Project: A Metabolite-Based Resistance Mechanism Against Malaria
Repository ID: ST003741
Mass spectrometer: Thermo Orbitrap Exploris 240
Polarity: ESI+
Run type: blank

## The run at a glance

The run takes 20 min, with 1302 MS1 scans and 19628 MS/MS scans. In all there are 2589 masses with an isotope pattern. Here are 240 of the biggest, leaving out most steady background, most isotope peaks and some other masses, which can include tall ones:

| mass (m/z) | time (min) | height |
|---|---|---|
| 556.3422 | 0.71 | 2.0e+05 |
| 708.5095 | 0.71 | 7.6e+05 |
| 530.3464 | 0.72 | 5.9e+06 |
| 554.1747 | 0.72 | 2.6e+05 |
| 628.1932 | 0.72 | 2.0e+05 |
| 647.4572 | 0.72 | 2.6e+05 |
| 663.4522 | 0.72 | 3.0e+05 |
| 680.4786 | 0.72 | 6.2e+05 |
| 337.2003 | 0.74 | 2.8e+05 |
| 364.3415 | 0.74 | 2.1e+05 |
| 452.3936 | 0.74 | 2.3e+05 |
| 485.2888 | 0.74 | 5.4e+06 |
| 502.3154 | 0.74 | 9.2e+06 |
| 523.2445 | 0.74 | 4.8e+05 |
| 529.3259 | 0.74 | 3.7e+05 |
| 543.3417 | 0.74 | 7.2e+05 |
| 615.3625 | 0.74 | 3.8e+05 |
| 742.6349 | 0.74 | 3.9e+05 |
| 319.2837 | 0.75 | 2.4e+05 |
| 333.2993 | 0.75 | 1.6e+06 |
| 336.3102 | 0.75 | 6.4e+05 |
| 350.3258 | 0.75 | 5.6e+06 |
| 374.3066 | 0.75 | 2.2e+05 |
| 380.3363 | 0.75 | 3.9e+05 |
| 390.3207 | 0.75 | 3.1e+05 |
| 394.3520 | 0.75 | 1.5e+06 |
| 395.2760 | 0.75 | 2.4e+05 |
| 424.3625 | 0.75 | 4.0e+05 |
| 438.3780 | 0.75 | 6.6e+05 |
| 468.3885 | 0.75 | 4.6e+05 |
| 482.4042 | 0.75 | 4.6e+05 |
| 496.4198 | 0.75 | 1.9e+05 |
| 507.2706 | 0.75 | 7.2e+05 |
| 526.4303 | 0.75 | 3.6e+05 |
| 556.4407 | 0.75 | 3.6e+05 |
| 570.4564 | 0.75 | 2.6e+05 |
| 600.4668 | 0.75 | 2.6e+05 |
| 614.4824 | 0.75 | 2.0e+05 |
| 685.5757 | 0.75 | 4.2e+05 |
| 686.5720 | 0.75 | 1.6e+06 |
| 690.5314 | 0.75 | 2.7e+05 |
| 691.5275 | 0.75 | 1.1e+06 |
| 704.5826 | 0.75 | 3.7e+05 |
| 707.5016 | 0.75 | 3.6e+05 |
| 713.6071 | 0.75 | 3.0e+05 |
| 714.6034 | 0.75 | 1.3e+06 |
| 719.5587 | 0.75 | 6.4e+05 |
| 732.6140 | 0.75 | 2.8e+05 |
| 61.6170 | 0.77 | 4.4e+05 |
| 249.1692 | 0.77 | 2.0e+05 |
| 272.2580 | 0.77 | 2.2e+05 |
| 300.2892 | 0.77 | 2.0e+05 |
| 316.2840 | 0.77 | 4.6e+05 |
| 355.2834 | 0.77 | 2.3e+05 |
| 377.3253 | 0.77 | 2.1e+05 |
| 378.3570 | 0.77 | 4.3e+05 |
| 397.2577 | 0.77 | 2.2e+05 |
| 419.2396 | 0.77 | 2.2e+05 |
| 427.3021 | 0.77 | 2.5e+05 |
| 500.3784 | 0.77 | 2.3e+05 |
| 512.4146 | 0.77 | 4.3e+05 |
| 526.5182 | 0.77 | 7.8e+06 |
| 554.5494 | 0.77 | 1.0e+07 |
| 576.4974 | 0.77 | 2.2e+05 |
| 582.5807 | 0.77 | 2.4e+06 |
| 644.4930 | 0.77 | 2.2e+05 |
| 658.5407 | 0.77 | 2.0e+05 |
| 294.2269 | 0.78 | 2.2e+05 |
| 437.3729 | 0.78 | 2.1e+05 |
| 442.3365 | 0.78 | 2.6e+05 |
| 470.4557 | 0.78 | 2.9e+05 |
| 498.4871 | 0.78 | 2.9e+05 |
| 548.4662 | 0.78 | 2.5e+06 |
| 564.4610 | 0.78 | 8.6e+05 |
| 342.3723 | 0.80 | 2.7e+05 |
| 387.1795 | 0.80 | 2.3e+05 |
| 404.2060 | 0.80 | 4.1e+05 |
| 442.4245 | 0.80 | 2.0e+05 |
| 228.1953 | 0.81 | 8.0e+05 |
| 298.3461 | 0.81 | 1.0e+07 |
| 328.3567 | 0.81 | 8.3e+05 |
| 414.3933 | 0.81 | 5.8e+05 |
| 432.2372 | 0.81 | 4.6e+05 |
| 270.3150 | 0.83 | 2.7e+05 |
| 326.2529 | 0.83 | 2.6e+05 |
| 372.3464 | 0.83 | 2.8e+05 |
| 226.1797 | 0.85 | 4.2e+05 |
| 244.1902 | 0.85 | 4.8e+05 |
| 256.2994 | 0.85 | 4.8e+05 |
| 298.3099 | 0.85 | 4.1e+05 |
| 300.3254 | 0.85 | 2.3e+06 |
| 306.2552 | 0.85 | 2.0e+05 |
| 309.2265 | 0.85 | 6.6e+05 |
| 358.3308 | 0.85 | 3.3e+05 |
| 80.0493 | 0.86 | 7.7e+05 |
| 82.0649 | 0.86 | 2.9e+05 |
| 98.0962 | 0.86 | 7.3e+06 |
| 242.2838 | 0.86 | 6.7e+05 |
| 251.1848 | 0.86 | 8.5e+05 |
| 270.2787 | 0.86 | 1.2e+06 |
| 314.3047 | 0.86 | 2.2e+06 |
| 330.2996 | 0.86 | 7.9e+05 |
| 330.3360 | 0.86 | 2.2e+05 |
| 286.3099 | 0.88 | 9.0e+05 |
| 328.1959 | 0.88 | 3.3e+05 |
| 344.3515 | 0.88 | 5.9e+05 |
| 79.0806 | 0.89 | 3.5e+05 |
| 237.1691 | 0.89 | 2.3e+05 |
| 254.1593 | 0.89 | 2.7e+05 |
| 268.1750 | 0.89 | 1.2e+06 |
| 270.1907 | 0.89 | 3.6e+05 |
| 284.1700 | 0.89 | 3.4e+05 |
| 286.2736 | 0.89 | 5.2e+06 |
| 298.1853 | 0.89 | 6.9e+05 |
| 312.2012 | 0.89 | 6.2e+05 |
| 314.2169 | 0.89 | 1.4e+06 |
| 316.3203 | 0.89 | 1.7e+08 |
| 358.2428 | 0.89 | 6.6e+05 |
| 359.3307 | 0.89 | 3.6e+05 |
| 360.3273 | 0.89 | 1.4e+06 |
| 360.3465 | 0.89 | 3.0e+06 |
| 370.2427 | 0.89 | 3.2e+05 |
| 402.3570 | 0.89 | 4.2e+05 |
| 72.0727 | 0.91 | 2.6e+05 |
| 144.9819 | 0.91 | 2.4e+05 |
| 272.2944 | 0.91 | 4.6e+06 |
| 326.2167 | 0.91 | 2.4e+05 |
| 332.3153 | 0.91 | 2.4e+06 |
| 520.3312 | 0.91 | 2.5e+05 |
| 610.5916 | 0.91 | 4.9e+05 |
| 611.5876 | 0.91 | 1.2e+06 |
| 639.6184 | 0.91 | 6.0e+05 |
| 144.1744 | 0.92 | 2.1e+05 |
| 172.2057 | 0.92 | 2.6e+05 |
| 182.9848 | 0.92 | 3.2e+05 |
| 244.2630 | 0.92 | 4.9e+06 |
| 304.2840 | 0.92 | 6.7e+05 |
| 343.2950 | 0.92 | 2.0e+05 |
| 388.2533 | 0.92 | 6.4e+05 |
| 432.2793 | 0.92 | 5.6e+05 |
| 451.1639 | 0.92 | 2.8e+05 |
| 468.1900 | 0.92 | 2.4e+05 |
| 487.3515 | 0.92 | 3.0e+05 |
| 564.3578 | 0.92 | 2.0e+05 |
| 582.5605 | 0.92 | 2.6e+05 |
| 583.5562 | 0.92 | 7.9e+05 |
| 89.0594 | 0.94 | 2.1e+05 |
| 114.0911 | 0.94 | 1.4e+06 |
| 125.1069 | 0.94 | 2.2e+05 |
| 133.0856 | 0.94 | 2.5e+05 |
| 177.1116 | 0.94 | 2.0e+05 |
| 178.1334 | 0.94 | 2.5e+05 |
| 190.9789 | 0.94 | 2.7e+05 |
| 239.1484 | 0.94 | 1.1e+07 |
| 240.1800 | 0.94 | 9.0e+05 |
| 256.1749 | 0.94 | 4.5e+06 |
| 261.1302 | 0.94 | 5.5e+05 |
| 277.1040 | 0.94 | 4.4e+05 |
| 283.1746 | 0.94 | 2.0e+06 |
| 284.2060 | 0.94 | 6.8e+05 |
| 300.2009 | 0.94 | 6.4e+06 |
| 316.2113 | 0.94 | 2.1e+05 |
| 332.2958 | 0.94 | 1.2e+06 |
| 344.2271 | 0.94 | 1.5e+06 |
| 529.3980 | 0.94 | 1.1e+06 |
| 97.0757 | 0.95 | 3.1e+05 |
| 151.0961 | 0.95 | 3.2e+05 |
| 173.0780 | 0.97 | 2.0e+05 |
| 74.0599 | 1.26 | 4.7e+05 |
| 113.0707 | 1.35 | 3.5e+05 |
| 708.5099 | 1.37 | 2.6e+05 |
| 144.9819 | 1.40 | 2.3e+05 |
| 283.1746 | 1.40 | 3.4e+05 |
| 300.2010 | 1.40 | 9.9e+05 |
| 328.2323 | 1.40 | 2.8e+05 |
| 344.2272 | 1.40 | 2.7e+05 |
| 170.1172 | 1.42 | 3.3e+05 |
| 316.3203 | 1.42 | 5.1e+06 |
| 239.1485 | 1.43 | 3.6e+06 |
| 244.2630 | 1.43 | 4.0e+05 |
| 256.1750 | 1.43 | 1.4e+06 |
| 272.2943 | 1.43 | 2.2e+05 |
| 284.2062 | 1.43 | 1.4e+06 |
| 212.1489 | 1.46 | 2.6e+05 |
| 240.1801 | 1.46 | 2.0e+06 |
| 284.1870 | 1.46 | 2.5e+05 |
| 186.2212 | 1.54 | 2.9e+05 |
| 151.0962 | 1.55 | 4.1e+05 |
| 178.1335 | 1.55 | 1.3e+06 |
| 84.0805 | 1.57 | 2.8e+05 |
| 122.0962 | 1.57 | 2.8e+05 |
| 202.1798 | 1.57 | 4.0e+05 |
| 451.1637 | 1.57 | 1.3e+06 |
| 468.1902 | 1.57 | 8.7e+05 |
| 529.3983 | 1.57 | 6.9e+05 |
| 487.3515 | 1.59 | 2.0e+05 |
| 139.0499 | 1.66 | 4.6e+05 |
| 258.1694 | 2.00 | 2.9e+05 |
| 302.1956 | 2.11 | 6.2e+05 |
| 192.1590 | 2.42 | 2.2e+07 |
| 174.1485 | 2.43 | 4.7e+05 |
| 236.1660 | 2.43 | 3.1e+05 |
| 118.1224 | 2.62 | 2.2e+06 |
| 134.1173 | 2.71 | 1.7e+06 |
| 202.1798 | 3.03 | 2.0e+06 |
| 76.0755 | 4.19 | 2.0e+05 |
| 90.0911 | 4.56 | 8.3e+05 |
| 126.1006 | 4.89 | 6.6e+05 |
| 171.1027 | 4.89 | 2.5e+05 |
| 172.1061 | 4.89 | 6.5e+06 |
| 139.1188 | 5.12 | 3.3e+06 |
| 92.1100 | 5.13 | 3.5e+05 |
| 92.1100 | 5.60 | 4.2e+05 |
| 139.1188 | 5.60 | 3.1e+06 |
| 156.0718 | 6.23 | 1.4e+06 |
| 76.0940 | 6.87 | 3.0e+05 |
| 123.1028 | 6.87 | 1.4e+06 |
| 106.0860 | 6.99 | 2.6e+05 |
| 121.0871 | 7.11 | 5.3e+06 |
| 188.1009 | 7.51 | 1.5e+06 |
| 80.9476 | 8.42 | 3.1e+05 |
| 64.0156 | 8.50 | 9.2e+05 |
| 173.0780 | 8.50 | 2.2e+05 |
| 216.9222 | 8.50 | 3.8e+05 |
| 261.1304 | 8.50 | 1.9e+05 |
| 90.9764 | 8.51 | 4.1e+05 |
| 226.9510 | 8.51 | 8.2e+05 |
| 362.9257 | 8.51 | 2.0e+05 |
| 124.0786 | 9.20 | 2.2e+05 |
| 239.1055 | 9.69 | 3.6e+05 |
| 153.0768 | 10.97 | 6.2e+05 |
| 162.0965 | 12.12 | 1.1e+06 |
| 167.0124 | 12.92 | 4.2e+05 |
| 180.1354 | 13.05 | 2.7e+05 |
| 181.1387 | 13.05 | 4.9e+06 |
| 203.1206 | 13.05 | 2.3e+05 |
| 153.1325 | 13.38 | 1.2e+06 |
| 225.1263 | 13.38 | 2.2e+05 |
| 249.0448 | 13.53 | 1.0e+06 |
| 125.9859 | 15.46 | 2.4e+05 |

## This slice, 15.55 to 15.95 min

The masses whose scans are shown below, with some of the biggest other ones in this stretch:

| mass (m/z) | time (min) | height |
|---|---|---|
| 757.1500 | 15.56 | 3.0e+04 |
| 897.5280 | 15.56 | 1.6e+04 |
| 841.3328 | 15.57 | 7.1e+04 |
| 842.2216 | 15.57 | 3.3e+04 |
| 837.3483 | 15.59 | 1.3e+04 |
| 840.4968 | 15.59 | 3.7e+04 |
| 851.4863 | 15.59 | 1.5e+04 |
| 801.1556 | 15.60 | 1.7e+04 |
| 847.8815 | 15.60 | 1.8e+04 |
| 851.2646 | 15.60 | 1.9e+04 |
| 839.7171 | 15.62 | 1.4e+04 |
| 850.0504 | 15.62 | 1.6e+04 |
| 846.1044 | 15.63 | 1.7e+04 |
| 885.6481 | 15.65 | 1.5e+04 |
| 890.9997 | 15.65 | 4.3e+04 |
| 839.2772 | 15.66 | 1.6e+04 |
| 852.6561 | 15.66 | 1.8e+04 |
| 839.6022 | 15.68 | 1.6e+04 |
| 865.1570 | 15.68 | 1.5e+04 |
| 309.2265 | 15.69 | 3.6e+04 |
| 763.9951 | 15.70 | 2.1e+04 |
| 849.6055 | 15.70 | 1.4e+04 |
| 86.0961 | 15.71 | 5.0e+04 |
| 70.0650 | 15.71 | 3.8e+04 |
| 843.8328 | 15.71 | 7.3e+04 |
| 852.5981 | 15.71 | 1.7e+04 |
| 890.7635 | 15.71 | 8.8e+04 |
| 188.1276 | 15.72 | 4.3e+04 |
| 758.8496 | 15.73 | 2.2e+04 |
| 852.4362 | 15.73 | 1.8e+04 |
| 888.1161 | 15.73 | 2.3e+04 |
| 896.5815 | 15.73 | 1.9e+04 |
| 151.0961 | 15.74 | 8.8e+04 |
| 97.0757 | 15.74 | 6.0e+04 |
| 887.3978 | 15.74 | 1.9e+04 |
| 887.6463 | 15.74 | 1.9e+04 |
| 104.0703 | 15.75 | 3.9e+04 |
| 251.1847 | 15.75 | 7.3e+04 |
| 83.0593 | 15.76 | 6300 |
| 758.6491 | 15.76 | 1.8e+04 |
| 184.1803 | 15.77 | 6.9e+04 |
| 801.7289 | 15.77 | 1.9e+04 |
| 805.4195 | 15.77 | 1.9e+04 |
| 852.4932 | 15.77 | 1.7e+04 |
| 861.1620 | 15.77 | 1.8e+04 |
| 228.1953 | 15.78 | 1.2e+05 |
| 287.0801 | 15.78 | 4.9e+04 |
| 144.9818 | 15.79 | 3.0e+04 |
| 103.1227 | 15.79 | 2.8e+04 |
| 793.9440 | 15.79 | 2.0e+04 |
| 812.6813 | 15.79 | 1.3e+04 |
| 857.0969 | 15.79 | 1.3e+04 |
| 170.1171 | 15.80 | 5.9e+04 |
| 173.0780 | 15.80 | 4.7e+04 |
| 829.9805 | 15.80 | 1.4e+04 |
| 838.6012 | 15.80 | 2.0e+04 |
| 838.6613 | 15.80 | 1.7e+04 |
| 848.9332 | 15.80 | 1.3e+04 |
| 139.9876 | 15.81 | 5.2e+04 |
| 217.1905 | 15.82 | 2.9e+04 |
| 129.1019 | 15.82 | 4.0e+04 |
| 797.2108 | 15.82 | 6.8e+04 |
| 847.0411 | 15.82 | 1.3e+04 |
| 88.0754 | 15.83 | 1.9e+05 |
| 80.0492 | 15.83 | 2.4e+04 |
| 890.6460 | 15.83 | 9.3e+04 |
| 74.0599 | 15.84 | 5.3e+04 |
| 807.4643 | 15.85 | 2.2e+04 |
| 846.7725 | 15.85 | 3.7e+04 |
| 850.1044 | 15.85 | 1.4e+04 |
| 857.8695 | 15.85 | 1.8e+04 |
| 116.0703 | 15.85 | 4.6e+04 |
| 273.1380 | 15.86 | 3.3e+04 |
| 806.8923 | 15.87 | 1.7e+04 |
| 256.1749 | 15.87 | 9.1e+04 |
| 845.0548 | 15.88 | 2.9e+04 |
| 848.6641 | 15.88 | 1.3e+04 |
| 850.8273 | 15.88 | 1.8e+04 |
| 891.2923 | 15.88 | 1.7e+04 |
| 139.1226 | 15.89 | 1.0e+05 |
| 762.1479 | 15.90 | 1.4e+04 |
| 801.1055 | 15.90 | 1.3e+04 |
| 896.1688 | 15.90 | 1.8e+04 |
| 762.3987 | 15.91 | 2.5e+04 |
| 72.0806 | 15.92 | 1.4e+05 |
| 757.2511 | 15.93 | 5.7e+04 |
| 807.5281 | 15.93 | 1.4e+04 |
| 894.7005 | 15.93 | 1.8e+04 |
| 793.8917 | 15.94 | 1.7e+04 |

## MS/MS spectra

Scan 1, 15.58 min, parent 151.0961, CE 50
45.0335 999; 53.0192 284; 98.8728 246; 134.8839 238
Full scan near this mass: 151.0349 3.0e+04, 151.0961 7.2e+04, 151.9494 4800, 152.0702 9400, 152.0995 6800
Ion formula probably C6H15O4+. Estimated probability 0.89.
Possible structures for C6H14O4 [M+H]+ (probability): 0.25 Triethylene glycol, OCCOCCOCCO | 0.03 2,4-dimethoxybutane-1,3-diol, COCC(O)C(CO)OC | 0.72 not listed
Peak formulas, by exact mass: 45.0335: C2H5O+ loss of C4H10O3

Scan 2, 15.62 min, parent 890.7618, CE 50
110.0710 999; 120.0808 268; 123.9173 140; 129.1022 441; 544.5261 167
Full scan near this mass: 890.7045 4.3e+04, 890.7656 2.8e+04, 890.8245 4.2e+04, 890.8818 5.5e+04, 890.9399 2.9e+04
No confident match or formula. The spectrum may be mixed.

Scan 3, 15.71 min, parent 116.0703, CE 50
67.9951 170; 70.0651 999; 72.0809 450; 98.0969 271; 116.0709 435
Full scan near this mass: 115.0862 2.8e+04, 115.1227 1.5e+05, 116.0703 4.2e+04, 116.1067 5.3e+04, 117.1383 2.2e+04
Ion C5H10NO2+, likely [M+H]+ of C5H9NO2; structure open. Estimated probability 0.76. Likely class: Carboxylic acids and derivatives. The spectrum may be mixed.
Peak formulas, by exact mass: 116.0709: precursor | 72.0809: C4H10N+ loss of CO2 | 70.0651: C4H8N+ loss of CH2O2

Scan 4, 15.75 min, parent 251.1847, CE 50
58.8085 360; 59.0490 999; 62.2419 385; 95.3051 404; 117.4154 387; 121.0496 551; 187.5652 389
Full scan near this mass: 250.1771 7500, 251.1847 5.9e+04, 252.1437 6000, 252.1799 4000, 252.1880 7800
Ion formula probably C12H27O5+. A better scan would help confirm this. Much of the strong signal is not assigned to this ion.

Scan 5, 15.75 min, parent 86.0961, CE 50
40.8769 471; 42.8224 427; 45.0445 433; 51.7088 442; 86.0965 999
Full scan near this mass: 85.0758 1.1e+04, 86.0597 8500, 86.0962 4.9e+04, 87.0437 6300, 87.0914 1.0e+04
The ion is C5H12N+. A better scan would help confirm this. Much of the strong signal is not assigned to this ion.

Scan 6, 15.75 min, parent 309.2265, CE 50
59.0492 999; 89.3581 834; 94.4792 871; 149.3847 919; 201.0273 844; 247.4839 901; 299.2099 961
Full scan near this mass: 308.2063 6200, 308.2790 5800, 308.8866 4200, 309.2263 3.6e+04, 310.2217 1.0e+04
The ion is C15H33O6+. A better scan would help confirm this. Much of the strong signal is not assigned to this ion.

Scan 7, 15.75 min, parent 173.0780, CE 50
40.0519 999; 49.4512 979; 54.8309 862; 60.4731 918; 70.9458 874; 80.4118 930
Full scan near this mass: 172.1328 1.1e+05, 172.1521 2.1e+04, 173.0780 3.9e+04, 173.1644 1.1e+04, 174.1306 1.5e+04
The ion is C6H14NaO4+. This ion alone may not settle the call. Much of the strong signal is not assigned to this ion. The spectrum may be mixed.

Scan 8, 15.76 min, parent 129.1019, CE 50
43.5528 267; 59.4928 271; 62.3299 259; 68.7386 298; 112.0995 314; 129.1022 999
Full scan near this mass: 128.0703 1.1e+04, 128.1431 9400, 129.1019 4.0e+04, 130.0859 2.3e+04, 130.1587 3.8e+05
The ion is C6H13N2O+. A better scan would help confirm this.

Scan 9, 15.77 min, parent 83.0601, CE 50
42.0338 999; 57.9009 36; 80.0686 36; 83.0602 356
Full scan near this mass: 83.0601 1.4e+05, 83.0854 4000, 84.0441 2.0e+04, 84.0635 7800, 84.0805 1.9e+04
Ion formula probably C4H7N2+. Estimated probability 0.56.
Peak formulas, by exact mass: 83.0602: precursor | 42.0338: C2H4N+ loss of C2H3N

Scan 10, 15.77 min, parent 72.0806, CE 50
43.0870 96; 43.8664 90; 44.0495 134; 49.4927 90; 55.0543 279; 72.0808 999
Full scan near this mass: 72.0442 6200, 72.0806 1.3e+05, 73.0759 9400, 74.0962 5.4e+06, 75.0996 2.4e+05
Ion C4H10N+, likely [M+H]+ of C4H9N; structure open. Estimated probability 0.88.
Possible structures (probability): 0.22 Pyrrolidine, C1CCNC1 as [M+H]+ | 0.03 1-aminobutan-2-ol, CCC(O)CN as [M+H-H2O]+ | 0.75 not listed
Peak formulas, by exact mass: 72.0808: precursor | 55.0543: C4H7+ loss of NH3 | 44.0495: C2H6N+ loss of C2H4

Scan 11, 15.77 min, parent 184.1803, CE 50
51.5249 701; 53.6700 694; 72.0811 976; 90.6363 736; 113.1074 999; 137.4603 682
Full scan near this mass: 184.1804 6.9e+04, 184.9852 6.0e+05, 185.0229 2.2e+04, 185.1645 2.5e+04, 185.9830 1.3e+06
The ion is C10H22N3+. Much of the strong signal is not assigned to this ion.

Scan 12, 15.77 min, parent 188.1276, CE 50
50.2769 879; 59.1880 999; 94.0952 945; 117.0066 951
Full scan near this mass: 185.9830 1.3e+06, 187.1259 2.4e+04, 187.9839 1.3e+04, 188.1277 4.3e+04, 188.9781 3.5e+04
Ion formula probably C9H18NO3+. This ion alone may not settle the call. Much of the strong signal is not assigned to this ion.

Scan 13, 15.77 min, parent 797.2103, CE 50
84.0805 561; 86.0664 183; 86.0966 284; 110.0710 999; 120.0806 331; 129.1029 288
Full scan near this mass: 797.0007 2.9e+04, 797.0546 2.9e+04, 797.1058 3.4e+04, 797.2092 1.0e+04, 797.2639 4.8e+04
Not annotated. The spectrum may be mixed.

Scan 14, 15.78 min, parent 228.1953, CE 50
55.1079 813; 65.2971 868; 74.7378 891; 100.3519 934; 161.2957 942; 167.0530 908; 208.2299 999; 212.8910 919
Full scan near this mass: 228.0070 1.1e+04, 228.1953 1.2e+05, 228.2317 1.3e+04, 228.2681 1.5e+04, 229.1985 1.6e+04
Ion formula probably C13H26NO2+. Much of the strong signal is not assigned to this ion.

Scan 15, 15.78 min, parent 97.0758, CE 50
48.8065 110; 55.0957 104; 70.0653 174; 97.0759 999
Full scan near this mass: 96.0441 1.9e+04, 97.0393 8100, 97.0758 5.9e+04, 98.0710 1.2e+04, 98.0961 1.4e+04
The ion is C5H9N2+. This ion alone may not settle the call.

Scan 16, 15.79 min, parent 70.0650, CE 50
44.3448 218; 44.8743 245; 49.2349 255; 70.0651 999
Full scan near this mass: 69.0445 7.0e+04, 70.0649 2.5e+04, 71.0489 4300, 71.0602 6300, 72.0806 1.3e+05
The ion is C4H8N+. Possibly formed in the source.

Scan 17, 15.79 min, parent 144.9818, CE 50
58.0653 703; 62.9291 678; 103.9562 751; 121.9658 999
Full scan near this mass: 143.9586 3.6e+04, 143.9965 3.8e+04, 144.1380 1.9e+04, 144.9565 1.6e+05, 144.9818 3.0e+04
Likely inorganic or metal-containing ion. Estimated probability 0.65. The spectrum may be mixed.

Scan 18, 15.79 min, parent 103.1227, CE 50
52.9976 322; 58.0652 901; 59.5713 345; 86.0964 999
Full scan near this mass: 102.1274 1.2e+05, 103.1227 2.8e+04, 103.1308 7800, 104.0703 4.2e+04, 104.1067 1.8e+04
Ion C5H15N2+, likely [M+H]+ of C5H14N2; structure open. Estimated probability 0.94. Likely class: Organonitrogen compounds.
Possible structures for C5H14N2 [M+H]+ (probability): 0.25 Dimethylaminopropylamine, CN(C)CCCN | 0.09 N-Isopropylethylenediamine, CC(C)NCCN | 0.06 2-N'-ethylpropane-2,2-diamine, CCNC(C)(C)N | 0.06 2-methylbutane-1,1-diamine, CCC(C)C(N)N | 0.54 not listed
Peak formulas, by exact mass: 86.0964: C5H12N+ loss of NH3 | 58.0652: C3H8N+ loss of C2H7N

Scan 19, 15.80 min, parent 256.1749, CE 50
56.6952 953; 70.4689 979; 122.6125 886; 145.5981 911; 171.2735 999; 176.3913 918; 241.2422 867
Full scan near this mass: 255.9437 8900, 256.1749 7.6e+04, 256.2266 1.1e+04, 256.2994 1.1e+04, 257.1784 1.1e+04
The ion is C10H26NO6+. This ion alone may not settle the call. Much of the strong signal is not assigned to this ion.

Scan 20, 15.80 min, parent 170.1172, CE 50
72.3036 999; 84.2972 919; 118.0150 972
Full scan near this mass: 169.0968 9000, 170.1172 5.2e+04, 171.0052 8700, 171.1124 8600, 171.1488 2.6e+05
The ion is C9H16NO2+. A better scan would help confirm this. Much of the strong signal is not assigned to this ion.

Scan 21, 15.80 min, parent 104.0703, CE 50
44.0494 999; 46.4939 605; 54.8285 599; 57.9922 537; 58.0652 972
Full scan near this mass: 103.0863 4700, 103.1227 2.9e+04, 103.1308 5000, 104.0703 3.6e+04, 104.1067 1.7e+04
Ion C4H10NO2+, likely [M+H]+ of C4H9NO2; structure open. Estimated probability 0.73.
Possible structures for C4H9NO2 [M+H]+ (probability): 0.26 Dimethylglycine, CN(C)CC(=O)O | 0.05 Methyl L-alaninate, COC(=O)C(C)N | 0.05 N-Ethylglycine, CCNCC(=O)O | 0.64 not listed
Peak formulas, by exact mass: 58.0652: C3H8N+ loss of CH2O2 | 44.0494: C2H6N+ loss of C2H4O2

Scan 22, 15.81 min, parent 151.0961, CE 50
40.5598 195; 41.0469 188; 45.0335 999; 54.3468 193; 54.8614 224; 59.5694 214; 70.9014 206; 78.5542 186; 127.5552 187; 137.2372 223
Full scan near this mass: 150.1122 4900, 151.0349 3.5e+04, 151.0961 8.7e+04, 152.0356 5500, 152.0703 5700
The ion is C6H15O4+. Much of the strong signal is not assigned to this ion.

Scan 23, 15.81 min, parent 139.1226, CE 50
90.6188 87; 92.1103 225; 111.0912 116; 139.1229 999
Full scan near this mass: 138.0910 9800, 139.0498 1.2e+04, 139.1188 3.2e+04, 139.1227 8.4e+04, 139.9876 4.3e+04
The ion is C8H15N2+. A better scan would help confirm this.

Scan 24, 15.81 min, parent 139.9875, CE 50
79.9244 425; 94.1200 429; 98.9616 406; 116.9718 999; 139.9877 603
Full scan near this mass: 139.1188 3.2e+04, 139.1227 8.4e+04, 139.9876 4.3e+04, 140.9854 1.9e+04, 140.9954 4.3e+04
Likely inorganic or metal-containing ion. Estimated probability 0.65.

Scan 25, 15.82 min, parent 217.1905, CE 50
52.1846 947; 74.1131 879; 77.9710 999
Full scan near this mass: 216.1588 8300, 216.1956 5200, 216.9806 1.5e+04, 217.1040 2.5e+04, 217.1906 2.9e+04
Ion formula probably C11H25N2O2+. This ion alone may not settle the call. Much of the strong signal is not assigned to this ion. The spectrum may be mixed.

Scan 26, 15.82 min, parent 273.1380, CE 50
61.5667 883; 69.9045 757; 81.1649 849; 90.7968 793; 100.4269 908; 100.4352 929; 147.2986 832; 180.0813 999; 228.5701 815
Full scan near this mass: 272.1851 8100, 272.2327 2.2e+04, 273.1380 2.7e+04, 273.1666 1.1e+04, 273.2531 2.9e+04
The ion is C19H17N2+. A better scan would help confirm this. Much of the strong signal is not assigned to this ion. The spectrum may be mixed.

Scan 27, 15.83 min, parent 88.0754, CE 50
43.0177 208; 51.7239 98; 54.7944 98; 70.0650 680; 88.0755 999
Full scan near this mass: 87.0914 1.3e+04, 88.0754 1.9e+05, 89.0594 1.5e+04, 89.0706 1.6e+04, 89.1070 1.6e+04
Ion C4H10NO+, likely [M+H]+ of C4H9NO; structure open. Estimated probability 0.88.
Possible structures for C4H9NO [M+H]+ (probability): 0.12 Dimethylacetamide, CC(=O)N(C)C | 0.07 3-aminobutan-2-one, CC(=O)C(C)N | 0.04 pyrrolidin-3-ol, OC1CCNC1 | 0.03 2-(1-Aziridinyl)ethanol, OCCN1CC1 | 0.74 not listed
Peak formulas, by exact mass: 88.0755: precursor | 70.0650: C4H8N+ loss of H2O | 43.0177: C2H3O+ loss of C2H7N

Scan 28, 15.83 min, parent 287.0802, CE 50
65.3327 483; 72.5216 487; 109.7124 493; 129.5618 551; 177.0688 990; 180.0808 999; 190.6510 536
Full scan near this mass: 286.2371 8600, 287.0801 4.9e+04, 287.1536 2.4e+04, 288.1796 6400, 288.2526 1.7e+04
Ion formula probably C9H21O6P2+. A better scan would help confirm this. Much of the strong signal is not assigned to this ion.

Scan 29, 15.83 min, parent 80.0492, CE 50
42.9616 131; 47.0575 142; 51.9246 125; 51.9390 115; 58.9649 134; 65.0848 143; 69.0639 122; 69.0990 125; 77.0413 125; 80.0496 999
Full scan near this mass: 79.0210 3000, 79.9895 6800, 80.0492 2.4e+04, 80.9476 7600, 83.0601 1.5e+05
The ion is C5H6N+. Possibly formed in the source. Much of the strong signal is not assigned to this ion.

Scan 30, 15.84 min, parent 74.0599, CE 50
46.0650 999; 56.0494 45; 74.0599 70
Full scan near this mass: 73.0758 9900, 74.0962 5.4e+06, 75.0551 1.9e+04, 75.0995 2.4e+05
[M+H]+ of C3H7NO; best candidate, uncertain: Dimethylformamide, CN(C)C=O. Estimated probability 0.53. The spectrum may be mixed.
Possible structures for C3H7NO [M+H]+ (probability): 0.53 Dimethylformamide, CN(C)C=O | 0.13 N-Methylacetamide, CNC(C)=O | 0.04 Aminoacetone, CC(=O)CN | 0.03 Propanamide, CCC(N)=O | 0.27 not listed
Peak formulas, by exact mass: 74.0599: precursor | 56.0494: C3H6N+ loss of H2O | 46.0650: C2H8N+ loss of CO

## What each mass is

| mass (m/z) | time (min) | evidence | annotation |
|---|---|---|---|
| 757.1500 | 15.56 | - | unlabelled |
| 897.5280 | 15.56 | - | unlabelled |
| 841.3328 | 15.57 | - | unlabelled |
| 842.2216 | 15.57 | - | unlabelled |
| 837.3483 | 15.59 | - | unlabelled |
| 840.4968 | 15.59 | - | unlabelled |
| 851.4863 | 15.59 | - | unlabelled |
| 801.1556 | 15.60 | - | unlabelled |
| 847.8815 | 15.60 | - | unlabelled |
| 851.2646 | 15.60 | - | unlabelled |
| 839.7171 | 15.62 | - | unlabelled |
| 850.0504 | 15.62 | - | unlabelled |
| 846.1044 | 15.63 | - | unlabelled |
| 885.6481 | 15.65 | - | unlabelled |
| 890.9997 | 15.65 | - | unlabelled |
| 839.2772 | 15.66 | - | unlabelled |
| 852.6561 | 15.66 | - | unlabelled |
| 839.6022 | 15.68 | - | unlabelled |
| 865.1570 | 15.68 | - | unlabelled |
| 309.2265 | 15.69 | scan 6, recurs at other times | probably C15H33O6+ (the spectrum may be mixed) (perhaps background, or a peak's tail) |
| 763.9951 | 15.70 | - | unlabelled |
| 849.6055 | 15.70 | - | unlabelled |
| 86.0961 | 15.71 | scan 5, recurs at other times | probably C5H12N+ (the spectrum may be mixed) (perhaps background, or a peak's tail) |
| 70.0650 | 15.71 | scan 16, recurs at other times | probably C4H8N+ (perhaps background, or a peak's tail) |
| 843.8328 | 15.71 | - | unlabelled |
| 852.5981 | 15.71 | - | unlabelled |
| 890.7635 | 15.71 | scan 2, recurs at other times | unlabelled (perhaps background, or a peak's tail) |
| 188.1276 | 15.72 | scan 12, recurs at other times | tentatively C9H18NO3+ (the spectrum may be mixed) (perhaps background, or a peak's tail) |
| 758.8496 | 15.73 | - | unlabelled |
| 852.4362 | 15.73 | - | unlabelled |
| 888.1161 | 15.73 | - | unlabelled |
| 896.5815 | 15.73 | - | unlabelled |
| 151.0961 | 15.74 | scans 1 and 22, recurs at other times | tentatively C6H15O4+ (perhaps background, or a peak's tail) |
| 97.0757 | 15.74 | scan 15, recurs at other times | probably C5H9N2+ (perhaps background, or a peak's tail) |
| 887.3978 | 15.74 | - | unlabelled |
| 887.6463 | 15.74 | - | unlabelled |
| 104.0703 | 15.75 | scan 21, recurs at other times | probably C4H9NO2 [M+H]+ (perhaps background, or a peak's tail) |
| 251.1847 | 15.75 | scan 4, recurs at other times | tentatively C12H27O5+ (the spectrum may be mixed) (perhaps background, or a peak's tail) |
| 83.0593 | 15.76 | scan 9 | tentatively C4H7N2+ |
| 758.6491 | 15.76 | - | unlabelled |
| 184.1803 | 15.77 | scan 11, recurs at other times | probably C10H22N3+ (the spectrum may be mixed) (perhaps background, or a peak's tail) |
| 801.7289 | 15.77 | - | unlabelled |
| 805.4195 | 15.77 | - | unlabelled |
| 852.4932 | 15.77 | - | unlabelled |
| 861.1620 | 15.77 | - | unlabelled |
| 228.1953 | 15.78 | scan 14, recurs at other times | tentatively C13H26NO2+ (the spectrum may be mixed) (perhaps background, or a peak's tail) |
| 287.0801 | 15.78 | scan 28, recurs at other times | tentatively C9H21O6P2+ (the spectrum may be mixed) (perhaps background, or a peak's tail) |
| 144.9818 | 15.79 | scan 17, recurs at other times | probably an inorganic or metal-containing ion (perhaps background, or a peak's tail) |
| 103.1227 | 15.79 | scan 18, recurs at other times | probably C5H14N2 [M+H]+ (perhaps background, or a peak's tail) |
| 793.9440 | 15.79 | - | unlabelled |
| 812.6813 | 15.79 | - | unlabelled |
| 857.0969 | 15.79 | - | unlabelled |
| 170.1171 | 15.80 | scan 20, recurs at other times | probably C9H16NO2+ (the spectrum may be mixed) (perhaps background, or a peak's tail) |
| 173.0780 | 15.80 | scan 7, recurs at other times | probably C6H14NaO4+ (the spectrum may be mixed) (perhaps background, or a peak's tail) |
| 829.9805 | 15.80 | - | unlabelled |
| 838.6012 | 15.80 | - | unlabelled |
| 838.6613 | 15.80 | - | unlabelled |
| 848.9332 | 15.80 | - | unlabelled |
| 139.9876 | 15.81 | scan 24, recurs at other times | probably an inorganic or metal-containing ion (perhaps background, or a peak's tail) |
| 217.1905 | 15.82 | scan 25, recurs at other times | tentatively C11H25N2O2+ (the spectrum may be mixed) (perhaps background, or a peak's tail) |
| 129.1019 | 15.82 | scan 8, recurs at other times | probably C6H13N2O+ (perhaps background, or a peak's tail) |
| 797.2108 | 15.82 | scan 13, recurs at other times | unlabelled (perhaps background, or a peak's tail) |
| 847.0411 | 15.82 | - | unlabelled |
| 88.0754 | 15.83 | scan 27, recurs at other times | probably C4H9NO [M+H]+ (perhaps background, or a peak's tail) |
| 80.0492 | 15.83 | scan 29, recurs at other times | probably C5H6N+ (the spectrum may be mixed) (perhaps background, or a peak's tail) |
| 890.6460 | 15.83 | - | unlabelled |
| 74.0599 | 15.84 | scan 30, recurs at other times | tentatively Dimethylformamide, C3H7NO [M+H]+ (the spectrum may be mixed), usually a lab contaminant (perhaps background, or a peak's tail) |
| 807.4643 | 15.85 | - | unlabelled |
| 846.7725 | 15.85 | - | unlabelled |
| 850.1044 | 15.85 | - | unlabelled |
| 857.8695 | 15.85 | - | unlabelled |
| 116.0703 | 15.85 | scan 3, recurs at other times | probably C5H9NO2 [M+H]+ (the spectrum may be mixed) (perhaps background, or a peak's tail) |
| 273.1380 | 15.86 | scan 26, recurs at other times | probably C19H17N2+ (the spectrum may be mixed) (perhaps background, or a peak's tail) |
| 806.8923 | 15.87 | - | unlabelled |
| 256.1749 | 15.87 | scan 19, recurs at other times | probably C10H26NO6+ (the spectrum may be mixed) (perhaps background, or a peak's tail) |
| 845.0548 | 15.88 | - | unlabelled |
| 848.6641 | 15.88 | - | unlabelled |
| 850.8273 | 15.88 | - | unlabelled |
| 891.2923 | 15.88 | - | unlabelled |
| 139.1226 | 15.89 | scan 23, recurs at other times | probably C8H15N2+ (perhaps background, or a peak's tail) |
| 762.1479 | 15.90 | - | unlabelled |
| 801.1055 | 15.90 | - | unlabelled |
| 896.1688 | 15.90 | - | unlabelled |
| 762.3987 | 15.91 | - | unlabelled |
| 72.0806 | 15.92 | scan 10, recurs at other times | probably C4H9N [M+H]+ (perhaps background, or a peak's tail) |
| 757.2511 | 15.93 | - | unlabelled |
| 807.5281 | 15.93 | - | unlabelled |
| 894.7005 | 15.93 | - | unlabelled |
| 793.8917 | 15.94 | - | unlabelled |